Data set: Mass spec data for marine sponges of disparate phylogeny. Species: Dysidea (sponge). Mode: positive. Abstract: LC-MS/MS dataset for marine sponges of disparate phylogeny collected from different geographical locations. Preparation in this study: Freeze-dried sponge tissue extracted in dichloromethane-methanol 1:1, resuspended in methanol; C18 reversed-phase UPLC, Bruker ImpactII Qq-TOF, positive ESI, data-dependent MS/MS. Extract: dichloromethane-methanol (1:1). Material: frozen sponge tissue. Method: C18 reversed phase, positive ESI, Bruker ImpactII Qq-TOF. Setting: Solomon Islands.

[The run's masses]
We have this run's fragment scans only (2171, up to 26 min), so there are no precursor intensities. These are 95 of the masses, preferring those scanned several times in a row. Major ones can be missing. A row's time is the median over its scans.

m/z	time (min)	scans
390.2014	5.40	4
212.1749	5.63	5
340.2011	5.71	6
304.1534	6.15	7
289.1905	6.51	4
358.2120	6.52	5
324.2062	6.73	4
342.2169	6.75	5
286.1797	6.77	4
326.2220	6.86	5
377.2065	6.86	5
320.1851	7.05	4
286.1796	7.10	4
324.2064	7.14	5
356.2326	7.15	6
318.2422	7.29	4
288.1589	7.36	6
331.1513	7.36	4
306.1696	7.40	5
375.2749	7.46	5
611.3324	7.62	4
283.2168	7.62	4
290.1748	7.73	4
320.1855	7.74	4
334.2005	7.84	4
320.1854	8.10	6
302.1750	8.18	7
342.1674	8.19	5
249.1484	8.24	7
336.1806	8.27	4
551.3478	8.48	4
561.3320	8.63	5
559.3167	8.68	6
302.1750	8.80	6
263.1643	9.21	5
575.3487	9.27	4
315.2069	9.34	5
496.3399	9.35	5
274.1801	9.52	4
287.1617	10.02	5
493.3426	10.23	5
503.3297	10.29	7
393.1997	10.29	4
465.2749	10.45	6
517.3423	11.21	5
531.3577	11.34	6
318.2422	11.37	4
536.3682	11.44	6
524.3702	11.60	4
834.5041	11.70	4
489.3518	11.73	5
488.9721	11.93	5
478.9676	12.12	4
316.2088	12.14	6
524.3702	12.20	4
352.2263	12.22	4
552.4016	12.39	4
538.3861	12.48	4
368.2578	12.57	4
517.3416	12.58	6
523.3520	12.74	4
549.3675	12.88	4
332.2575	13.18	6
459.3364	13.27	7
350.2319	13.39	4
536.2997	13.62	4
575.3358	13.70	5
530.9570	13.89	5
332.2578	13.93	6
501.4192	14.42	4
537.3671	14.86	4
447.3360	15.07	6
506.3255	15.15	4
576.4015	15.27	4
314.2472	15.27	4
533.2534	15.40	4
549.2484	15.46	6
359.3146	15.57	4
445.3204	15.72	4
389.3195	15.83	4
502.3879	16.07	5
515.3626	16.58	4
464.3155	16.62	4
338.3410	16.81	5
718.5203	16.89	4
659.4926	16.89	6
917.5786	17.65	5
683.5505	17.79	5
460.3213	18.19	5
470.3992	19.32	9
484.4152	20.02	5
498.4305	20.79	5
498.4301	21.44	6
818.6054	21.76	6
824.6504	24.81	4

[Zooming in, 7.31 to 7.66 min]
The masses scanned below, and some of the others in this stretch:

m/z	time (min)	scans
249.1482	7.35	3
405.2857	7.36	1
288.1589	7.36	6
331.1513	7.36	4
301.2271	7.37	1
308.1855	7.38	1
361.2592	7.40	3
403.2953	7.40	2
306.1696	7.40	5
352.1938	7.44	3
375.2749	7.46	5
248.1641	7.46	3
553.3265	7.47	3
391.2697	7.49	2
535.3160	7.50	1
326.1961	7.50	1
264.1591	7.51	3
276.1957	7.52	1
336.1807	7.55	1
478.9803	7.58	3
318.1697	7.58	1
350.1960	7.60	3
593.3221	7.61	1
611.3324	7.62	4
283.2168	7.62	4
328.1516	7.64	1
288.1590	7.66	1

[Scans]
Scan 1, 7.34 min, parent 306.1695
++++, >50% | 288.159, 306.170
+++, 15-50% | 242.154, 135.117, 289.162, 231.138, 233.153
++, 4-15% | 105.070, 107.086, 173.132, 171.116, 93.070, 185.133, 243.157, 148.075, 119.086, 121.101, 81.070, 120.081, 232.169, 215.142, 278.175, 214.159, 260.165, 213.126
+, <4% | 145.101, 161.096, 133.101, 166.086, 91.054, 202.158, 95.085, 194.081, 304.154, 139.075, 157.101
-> Likely formula C17H23NO4 ([M+H]+, ion C17H24NO4+). Estimated probability 0.92.
Ranked candidates for C17H23NO4 [M+H]+: CC1=CC2CC3(O)C(=CC(=O)N3CC(=O)O)C(C)(C)C2CC1, p=0.21; other, p=0.79
Fragment ions: 306.170: precursor; 288.159: C17H22NO3+ (loss of H2O); 278.175: C16H24NO3+ (loss of CO); 260.165: C16H22NO2+ (loss of CH2O2); 242.154: C16H20NO+ (loss of CH2O2 + H2O); 233.153: C15H21O2+ (loss of C2H3NO2); 232.169: C15H22NO+ (loss of C2H2O3); 231.138: C15H19O2+ (loss of C2H5NO2); 215.142: C15H19O+ (loss of C2H5NO3); 214.159: C15H20N+ (loss of C2H4O4); 213.126: C15H17O+ (loss of C2H7NO3); 185.133: C14H17+; 173.132: C13H17+; 171.116: C13H15+; 148.075: C9H10NO+; 120.081: C8H10N+; 119.086: C9H11+; 107.086: C8H11+; 105.070: C8H9+; 93.070: C7H9+; 81.070: C6H9+

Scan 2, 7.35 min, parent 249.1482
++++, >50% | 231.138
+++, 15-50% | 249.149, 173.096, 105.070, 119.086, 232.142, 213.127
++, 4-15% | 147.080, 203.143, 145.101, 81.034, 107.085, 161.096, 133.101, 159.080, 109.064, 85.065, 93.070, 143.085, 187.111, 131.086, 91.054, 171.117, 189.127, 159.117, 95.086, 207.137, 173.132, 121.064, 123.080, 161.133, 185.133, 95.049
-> The ion is C15H21O3+. Estimated probability 1.00.
Fragment ions: 249.149: precursor; 231.138: C15H19O2+ (loss of H2O); 213.127: C15H17O+ (loss of 2 H2O); 207.137: C13H19O2+ (loss of C2H2O); 203.143: C14H19O+ (loss of CH2O2); 189.127: C13H17O+ (loss of C2H4O2); 187.111: C13H15O+ (loss of C2H6O2); 185.133: C14H17+ (loss of CH2O2 + H2O); 173.132: C13H17+ (loss of C2H4O3); 173.096: C12H13O+ (loss of C3H8O2); 171.117: C13H15+ (loss of C2H6O3); 161.133: C12H17+ (loss of C3H4O3); 161.096: C11H13O+ (loss of C4H8O2); 159.117: C12H15+ (loss of C3H6O3); 159.080: C11H11O+ (loss of C4H10O2); 147.080: C10H11O+; 145.101: C11H13+; 143.085: C11H11+; 133.101: C10H13+; 131.086: C10H11+; 123.080: C8H11O+; 121.064: C8H9O+; 119.086: C9H11+; 109.064: C7H9O+; 107.085: C8H11+; 105.070: C8H9+; 95.086: C7H11+; 95.049: C6H7O+; 93.070: C7H9+; 91.054: C7H7+; 85.065: C5H9O+; 81.034: C5H5O+

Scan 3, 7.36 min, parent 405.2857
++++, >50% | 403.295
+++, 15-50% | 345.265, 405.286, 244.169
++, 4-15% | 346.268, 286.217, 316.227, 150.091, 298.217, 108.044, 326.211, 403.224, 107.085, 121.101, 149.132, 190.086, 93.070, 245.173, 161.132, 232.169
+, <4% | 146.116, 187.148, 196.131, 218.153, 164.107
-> Neutral losses: C2H4O2 to 345.265. Low-mass fragments fit 150.091 C9H12NO+, 108.044 C6H6NO+.

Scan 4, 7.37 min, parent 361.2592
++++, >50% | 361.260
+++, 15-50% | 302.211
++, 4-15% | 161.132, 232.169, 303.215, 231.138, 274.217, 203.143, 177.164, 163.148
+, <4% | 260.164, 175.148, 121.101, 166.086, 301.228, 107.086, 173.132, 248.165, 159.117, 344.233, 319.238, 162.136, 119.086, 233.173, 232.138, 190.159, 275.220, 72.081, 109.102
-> Likely formula C20H32N4O2 ([M+H]+, ion C20H33N4O2+). Estimated probability 0.95.
Fragment ions: 361.260: precursor; 344.233: C20H30N3O2+ (loss of NH3); 319.238: C19H31N2O2+ (loss of CH2N2); 302.211: C19H28NO2+ (loss of CH5N3); 301.228: C19H29N2O+ (loss of CH4N2O); 274.217: C18H28NO+ (loss of C2H5N3O); 260.164: C16H22NO2+; 248.165: C15H22NO2+; 232.169: C15H22NO+; 231.138: C15H19O2+; 203.143: C14H19O+; 177.164: C13H21+; 175.148: C13H19+; 173.132: C13H17+; 166.086: C9H12NO2+; 163.148: C12H19+; 161.132: C12H17+; 159.117: C12H15+; 119.086: C9H11+; 107.086: C8H11+

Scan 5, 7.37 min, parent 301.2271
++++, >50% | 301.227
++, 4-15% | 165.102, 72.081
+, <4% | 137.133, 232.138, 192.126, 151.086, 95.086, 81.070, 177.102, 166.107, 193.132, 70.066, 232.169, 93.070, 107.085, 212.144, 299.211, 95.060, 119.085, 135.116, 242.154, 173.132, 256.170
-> The ion is C19H29N2O+. Estimated probability 0.97.
Fragment ions: 301.227: precursor; 256.170: C17H22NO+ (loss of C2H7N); 242.154: C16H20NO+ (loss of C3H9N); 232.169: C15H22NO+ (loss of C4H7N); 212.144: C15H18N+ (loss of C4H11NO); 192.126: C11H16N2O+•; 177.102: C10H13N2O+; 173.132: C13H17+; 165.102: C9H13N2O+; 151.086: C8H11N2O+; 137.133: C10H17+; 119.085: C9H11+; 107.085: C8H11+; 95.086: C7H11+; 95.060: C5H7N2+; 93.070: C7H9+; 81.070: C6H9+; 72.081: C4H10N+

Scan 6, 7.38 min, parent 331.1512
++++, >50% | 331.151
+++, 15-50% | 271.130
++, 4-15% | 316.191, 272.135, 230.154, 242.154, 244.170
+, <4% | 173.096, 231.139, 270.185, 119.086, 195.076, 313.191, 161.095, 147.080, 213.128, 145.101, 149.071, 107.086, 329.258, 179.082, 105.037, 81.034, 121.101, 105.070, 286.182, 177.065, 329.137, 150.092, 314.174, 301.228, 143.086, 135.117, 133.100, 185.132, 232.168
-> Likely formula C17H24O5 ([M+Na]+, ion C17H24NaO5+). Estimated probability 0.99.
Fragment ions: 331.151: precursor; 271.130: C15H20NaO3+ (loss of C2H4O2); 231.139: C15H19O2+; 213.128: C15H17O+; 173.096: C12H13O+; 161.095: C11H13O+; 147.080: C10H11O+; 145.101: C11H13+; 119.086: C9H11+; 107.086: C8H11+; 105.070: C8H9+; 81.034: C5H5O+

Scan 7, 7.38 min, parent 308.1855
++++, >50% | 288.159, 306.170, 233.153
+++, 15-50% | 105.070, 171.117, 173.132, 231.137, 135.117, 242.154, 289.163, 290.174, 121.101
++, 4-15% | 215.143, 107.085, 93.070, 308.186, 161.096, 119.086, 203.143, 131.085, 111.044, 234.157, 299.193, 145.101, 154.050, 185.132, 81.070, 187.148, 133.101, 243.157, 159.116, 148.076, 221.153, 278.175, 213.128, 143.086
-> Likely formula C17H25NO4 ([M+H]+, ion C17H26NO4+). Estimated probability 0.84.
Ranked candidates for C17H25NO4 [M+H]+: CC1(C)CCCC2(C)C3=C(CCC12)C(=O)N(CC(=O)O)C3O, p=0.15; other, p=0.85
Fragment ions: 308.186: precursor; 290.174: C17H24NO3+ (loss of H2O); 278.175: C16H24NO3+ (loss of CH2O); 242.154: C16H20NO+; 233.153: C15H21O2+ (loss of C2H5NO2); 231.137: C15H19O2+ (loss of C2H7NO2); 221.153: C14H21O2+ (loss of C3H5NO2); 215.143: C15H19O+ (loss of C2H7NO3); 213.128: C15H17O+; 203.143: C14H19O+; 187.148: C14H19+; 185.132: C14H17+; 173.132: C13H17+; 171.117: C13H15+; 161.096: C11H13O+; 159.116: C12H15+; 154.050: C7H8NO3+; 148.076: C9H10NO+; 145.101: C11H13+; 143.086: C11H11+; 133.101: C10H13+; 131.085: C10H11+; 119.086: C9H11+; 111.044: C6H7O2+; 107.085: C8H11+; 105.070: C8H9+; 93.070: C7H9+; 81.070: C6H9+

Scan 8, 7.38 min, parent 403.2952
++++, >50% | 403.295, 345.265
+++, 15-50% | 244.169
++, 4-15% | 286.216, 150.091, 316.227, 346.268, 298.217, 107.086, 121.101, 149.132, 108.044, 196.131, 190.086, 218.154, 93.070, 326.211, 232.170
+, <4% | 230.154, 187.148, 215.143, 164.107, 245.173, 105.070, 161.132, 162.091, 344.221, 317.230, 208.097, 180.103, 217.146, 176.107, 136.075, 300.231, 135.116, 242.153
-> Low-mass fragments fit 164.107 C10H14NO+, 161.132 C12H17+, 150.091 C9H12NO+, 149.132 C11H17+, 108.044 C6H6NO+, 107.086 C8H11+, 105.070 C8H9+, 93.070 C7H9+.

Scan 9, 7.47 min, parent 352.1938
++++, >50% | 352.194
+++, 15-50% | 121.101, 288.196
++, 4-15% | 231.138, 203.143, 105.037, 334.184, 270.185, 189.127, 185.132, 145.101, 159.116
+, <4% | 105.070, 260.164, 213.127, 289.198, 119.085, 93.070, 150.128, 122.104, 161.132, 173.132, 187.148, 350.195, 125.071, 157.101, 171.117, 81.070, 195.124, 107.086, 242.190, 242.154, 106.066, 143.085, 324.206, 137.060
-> The ion is C19H30NO3S+. Estimated probability 0.98.
Fragment ions: 352.194: precursor; 334.184: C19H28NO2S+ (loss of H2O); 288.196: C18H26NO2+ (loss of CH4OS); 270.185: C18H24NO+; 260.164: C16H22NO2+ (loss of C3H8OS); 242.190: C17H24N+; 242.154: C16H20NO+; 231.138: C15H19O2+; 213.127: C15H17O+; 203.143: C14H19O+; 189.127: C13H17O+; 187.148: C14H19+; 185.132: C14H17+; 173.132: C13H17+; 171.117: C13H15+; 161.132: C12H17+; 159.116: C12H15+; 157.101: C12H13+; 150.128: C10H16N+; 145.101: C11H13+; 143.085: C11H11+; 137.060: C8H9O2+; 119.085: C9H11+; 107.086: C8H11+; 106.066: C7H8N+; 105.070: C8H9+; 105.037: C4H9OS+; 93.070: C7H9+; 81.070: C6H9+

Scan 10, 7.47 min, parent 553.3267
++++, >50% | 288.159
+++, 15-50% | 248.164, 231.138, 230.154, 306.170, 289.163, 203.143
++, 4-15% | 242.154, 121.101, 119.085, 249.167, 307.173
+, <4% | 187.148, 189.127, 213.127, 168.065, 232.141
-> Tentative composition C32H45N2O6+. Estimated probability 0.65.
Fragment ions: 306.170: C17H24NO4+; 288.159: C17H22NO3+; 248.164: C15H22NO2+; 242.154: C16H20NO+; 231.138: C15H19O2+; 230.154: C15H20NO+; 203.143: C14H19O+; 119.085: C9H11+

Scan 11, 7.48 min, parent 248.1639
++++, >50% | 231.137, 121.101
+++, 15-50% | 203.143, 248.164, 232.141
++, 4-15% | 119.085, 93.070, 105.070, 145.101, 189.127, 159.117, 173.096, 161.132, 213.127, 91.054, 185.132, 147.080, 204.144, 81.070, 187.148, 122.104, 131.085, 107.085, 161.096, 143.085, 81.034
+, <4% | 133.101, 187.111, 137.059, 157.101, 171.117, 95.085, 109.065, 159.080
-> The ion is C15H22NO2+. Estimated probability 1.00.
Fragment ions: 248.164: precursor; 231.137: C15H19O2+ (loss of NH3); 213.127: C15H17O+ (loss of H2O + NH3); 203.143: C14H19O+ (loss of CH3NO); 189.127: C13H17O+ (loss of C2H5NO); 187.148: C14H19+ (loss of CH3NO2); 185.132: C14H17+ (loss of CH5NO2); 173.096: C12H13O+ (loss of C3H9NO); 161.132: C12H17+ (loss of C3H5NO2); 161.096: C11H13O+ (loss of C4H9NO); 159.117: C12H15+ (loss of C3H7NO2); 147.080: C10H11O+; 145.101: C11H13+; 143.085: C11H11+; 131.085: C10H11+; 119.085: C9H11+; 107.085: C8H11+; 105.070: C8H9+; 93.070: C7H9+; 91.054: C7H7+; 81.070: C6H9+; 81.034: C5H5O+

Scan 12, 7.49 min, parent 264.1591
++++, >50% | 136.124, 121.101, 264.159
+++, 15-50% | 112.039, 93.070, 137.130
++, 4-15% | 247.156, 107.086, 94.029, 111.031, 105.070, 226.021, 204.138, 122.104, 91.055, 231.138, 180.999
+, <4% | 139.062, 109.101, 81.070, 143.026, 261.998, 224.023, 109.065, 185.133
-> Likely formula C15H21NO3 ([M+H]+, ion C15H22NO3+). Estimated probability 0.90.
Fragment ions: 264.159: precursor; 247.156: C15H21NO2+•; 204.138: C13H18NO+ (loss of C2H4O2); 112.039: C5H6NO2+; 107.086: C8H11+; 105.070: C8H9+; 94.029: C5H4NO+; 93.070: C7H9+

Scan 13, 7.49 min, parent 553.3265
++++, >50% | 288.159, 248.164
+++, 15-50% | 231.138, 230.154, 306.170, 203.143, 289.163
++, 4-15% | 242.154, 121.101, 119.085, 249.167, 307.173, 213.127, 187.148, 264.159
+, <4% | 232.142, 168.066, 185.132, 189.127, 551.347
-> Tentative composition C32H45N2O6+. Estimated probability 0.65.
Fragment ions: 306.170: C17H24NO4+; 288.159: C17H22NO3+; 264.159: C15H22NO3+; 248.164: C15H22NO2+; 242.154: C16H20NO+; 231.138: C15H19O2+; 230.154: C15H20NO+; 213.127: C15H17O+; 203.143: C14H19O+; 187.148: C14H19+; 119.085: C9H11+

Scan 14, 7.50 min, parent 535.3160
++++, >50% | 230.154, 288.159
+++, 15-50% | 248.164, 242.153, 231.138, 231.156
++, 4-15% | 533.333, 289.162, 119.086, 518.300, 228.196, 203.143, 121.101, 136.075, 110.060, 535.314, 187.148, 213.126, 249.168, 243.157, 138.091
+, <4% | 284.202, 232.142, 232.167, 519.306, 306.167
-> Low-mass fragments fit 119.086 C9H11+, 110.060 C6H8NO+.

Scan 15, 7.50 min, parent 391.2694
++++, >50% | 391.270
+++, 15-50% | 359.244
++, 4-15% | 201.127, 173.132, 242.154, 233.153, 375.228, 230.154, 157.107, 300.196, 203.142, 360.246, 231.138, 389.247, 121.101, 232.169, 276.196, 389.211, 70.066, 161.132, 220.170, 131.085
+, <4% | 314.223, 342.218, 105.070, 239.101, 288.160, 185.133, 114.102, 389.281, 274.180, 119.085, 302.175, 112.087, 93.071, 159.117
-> Neutral losses: CH4O to 359.244. Low-mass fragments fit 173.132 C13H17+, 161.132 C12H17+, 159.117 C12H15+, 131.085 C10H11+, 119.085 C9H11+, 112.087 C5H10N3+, 105.070 C8H9+, 70.066 C4H8N+. Often a marker: 70.066 (proline immonium); isomers are possible. Candidate ion formulas, none certain: C21H35N4O3+ 0.25.

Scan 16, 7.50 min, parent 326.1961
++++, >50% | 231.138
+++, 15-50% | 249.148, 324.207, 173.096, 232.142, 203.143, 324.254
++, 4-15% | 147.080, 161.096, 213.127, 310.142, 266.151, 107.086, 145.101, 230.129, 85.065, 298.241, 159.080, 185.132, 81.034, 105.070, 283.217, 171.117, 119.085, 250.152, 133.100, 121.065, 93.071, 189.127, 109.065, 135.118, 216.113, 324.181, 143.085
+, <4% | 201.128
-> Tentative composition C17H28NO5+. Estimated probability 0.68. Likely class: Prenol lipids.
Fragment ions: 249.148: C15H21O3+ (loss of C2H7NO2); 231.138: C15H19O2+; 213.127: C15H17O+; 203.143: C14H19O+; 189.127: C13H17O+; 185.132: C14H17+; 173.096: C12H13O+; 171.117: C13H15+; 161.096: C11H13O+; 159.080: C11H11O+; 147.080: C10H11O+; 145.101: C11H13+; 143.085: C11H11+; 133.100: C10H13+; 121.065: C8H9O+; 119.085: C9H11+; 109.065: C7H9O+; 107.086: C8H11+; 105.070: C8H9+; 93.071: C7H9+; 85.065: C5H9O+; 81.034: C5H5O+

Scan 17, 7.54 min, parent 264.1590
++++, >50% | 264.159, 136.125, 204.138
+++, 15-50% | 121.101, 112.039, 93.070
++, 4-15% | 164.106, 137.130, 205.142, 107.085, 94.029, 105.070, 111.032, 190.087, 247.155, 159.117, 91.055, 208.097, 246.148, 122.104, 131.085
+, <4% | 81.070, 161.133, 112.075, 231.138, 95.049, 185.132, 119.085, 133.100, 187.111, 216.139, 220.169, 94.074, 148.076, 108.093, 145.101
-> The ion is C15H22NO3+. Estimated probability 1.00.
Fragment ions: 264.159: precursor; 246.148: C15H20NO2+ (loss of H2O); 216.139: C14H18NO+ (loss of CH4O2); 208.097: C11H14NO3+ (loss of C4H8); 204.138: C13H18NO+ (loss of C2H4O2); 190.087: C11H12NO2+ (loss of C4H10O); 187.111: C13H15O+ (loss of C2H7NO2); 185.132: C14H17+ (loss of CH5NO3); 164.106: C10H14NO+; 161.133: C12H17+; 159.117: C12H15+; 133.100: C10H13+; 131.085: C10H11+; 119.085: C9H11+; 112.075: C6H10NO+; 112.039: C5H6NO2+; 107.085: C8H11+; 105.070: C8H9+; 95.049: C6H7O+; 94.029: C5H4NO+; 93.070: C7H9+; 91.055: C7H7+; 81.070: C6H9+

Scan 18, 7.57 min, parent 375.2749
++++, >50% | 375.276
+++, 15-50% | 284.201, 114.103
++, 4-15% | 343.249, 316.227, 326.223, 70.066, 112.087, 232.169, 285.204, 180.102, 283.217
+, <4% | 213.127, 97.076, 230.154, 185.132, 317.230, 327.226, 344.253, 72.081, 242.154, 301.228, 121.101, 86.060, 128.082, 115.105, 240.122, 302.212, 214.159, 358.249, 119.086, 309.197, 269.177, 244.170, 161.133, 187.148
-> Tentative composition C21H35N4O2+. This scan alone may not settle the call. Estimated probability 0.74.
Fragment ions: 375.276: precursor; 358.249: C21H32N3O2+ (loss of NH3); 343.249: C20H31N4O+ (loss of CH4O); 326.223: C20H28N3O+; 316.227: C20H30NO2+ (loss of CH5N3); 302.212: C19H28NO2+ (loss of C2H7N3); 301.228: C19H29N2O+ (loss of C2H6N2O); 284.201: C19H26NO+ (loss of C2H9N3O); 283.217: C19H27N2+ (loss of C2H8N2O2); 242.154: C16H20NO+; 232.169: C15H22NO+; 230.154: C15H20NO+; 214.159: C15H20N+; 213.127: C15H17O+; 185.132: C14H17+; 180.102: C10H14NO2+; 128.082: C5H10N3O+; 119.086: C9H11+; 114.103: C5H12N3+; 112.087: C5H10N3+; 97.076: C5H9N2+; 86.060: C4H8NO+; 72.081: C4H10N+; 70.066: C4H8N+

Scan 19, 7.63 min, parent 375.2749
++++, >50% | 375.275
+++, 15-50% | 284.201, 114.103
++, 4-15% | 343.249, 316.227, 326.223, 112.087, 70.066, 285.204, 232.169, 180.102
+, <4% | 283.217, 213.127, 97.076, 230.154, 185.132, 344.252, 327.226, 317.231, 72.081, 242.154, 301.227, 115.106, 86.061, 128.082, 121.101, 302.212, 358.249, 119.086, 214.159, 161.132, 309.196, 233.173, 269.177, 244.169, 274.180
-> Tentative composition C21H35N4O2+. This scan alone may not settle the call. Estimated probability 0.76.
Fragment ions: 375.275: precursor; 358.249: C21H32N3O2+ (loss of NH3); 343.249: C20H31N4O+ (loss of CH4O); 326.223: C20H28N3O+; 316.227: C20H30NO2+ (loss of CH5N3); 302.212: C19H28NO2+ (loss of C2H7N3); 301.227: C19H29N2O+ (loss of C2H6N2O); 284.201: C19H26NO+ (loss of C2H9N3O); 283.217: C19H27N2+ (loss of C2H8N2O2); 242.154: C16H20NO+; 232.169: C15H22NO+; 230.154: C15H20NO+; 214.159: C15H20N+; 213.127: C15H17O+; 185.132: C14H17+; 180.102: C10H14NO2+; 128.082: C5H10N3O+; 119.086: C9H11+; 114.103: C5H12N3+; 112.087: C5H10N3+; 97.076: C5H9N2+; 86.061: C4H8NO+; 72.081: C4H10N+; 70.066: C4H8N+

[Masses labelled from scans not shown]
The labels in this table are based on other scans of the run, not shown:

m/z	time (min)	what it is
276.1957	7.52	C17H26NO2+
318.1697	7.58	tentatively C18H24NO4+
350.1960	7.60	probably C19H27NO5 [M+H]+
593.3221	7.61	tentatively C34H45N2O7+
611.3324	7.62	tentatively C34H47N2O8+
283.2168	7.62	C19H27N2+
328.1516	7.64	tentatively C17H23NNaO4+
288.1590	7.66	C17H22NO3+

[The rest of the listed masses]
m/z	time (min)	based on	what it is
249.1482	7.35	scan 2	C15H21O3+
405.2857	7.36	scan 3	not assigned
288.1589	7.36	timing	probably [M+H-H2O]+ of the molecule that gives 306.1696 (C17H23NO4)
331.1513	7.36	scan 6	probably C17H24O5 [M+Na]+
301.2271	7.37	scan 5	C19H29N2O+
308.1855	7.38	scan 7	probably C17H25NO4 [M+H]+
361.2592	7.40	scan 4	probably C20H32N4O2 [M+H]+
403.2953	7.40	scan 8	not assigned
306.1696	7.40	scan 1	probably C17H23NO4 [M+H]+
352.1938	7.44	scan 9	C19H30NO3S+
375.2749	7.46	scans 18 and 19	tentatively C21H35N4O2+
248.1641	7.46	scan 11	C15H22NO2+
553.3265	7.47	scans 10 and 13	tentatively C32H45N2O6+
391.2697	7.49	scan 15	not assigned
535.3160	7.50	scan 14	not assigned
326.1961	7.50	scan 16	tentatively C17H28NO5+
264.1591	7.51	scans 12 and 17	probably C15H21NO3 [M+H]+
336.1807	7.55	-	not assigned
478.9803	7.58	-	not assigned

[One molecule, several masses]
- At 7.40 min, 2 masses probably come from one molecule, C17H23NO4: 306.1696 [M+H]+ and 288.1589 [M+H-H2O]+.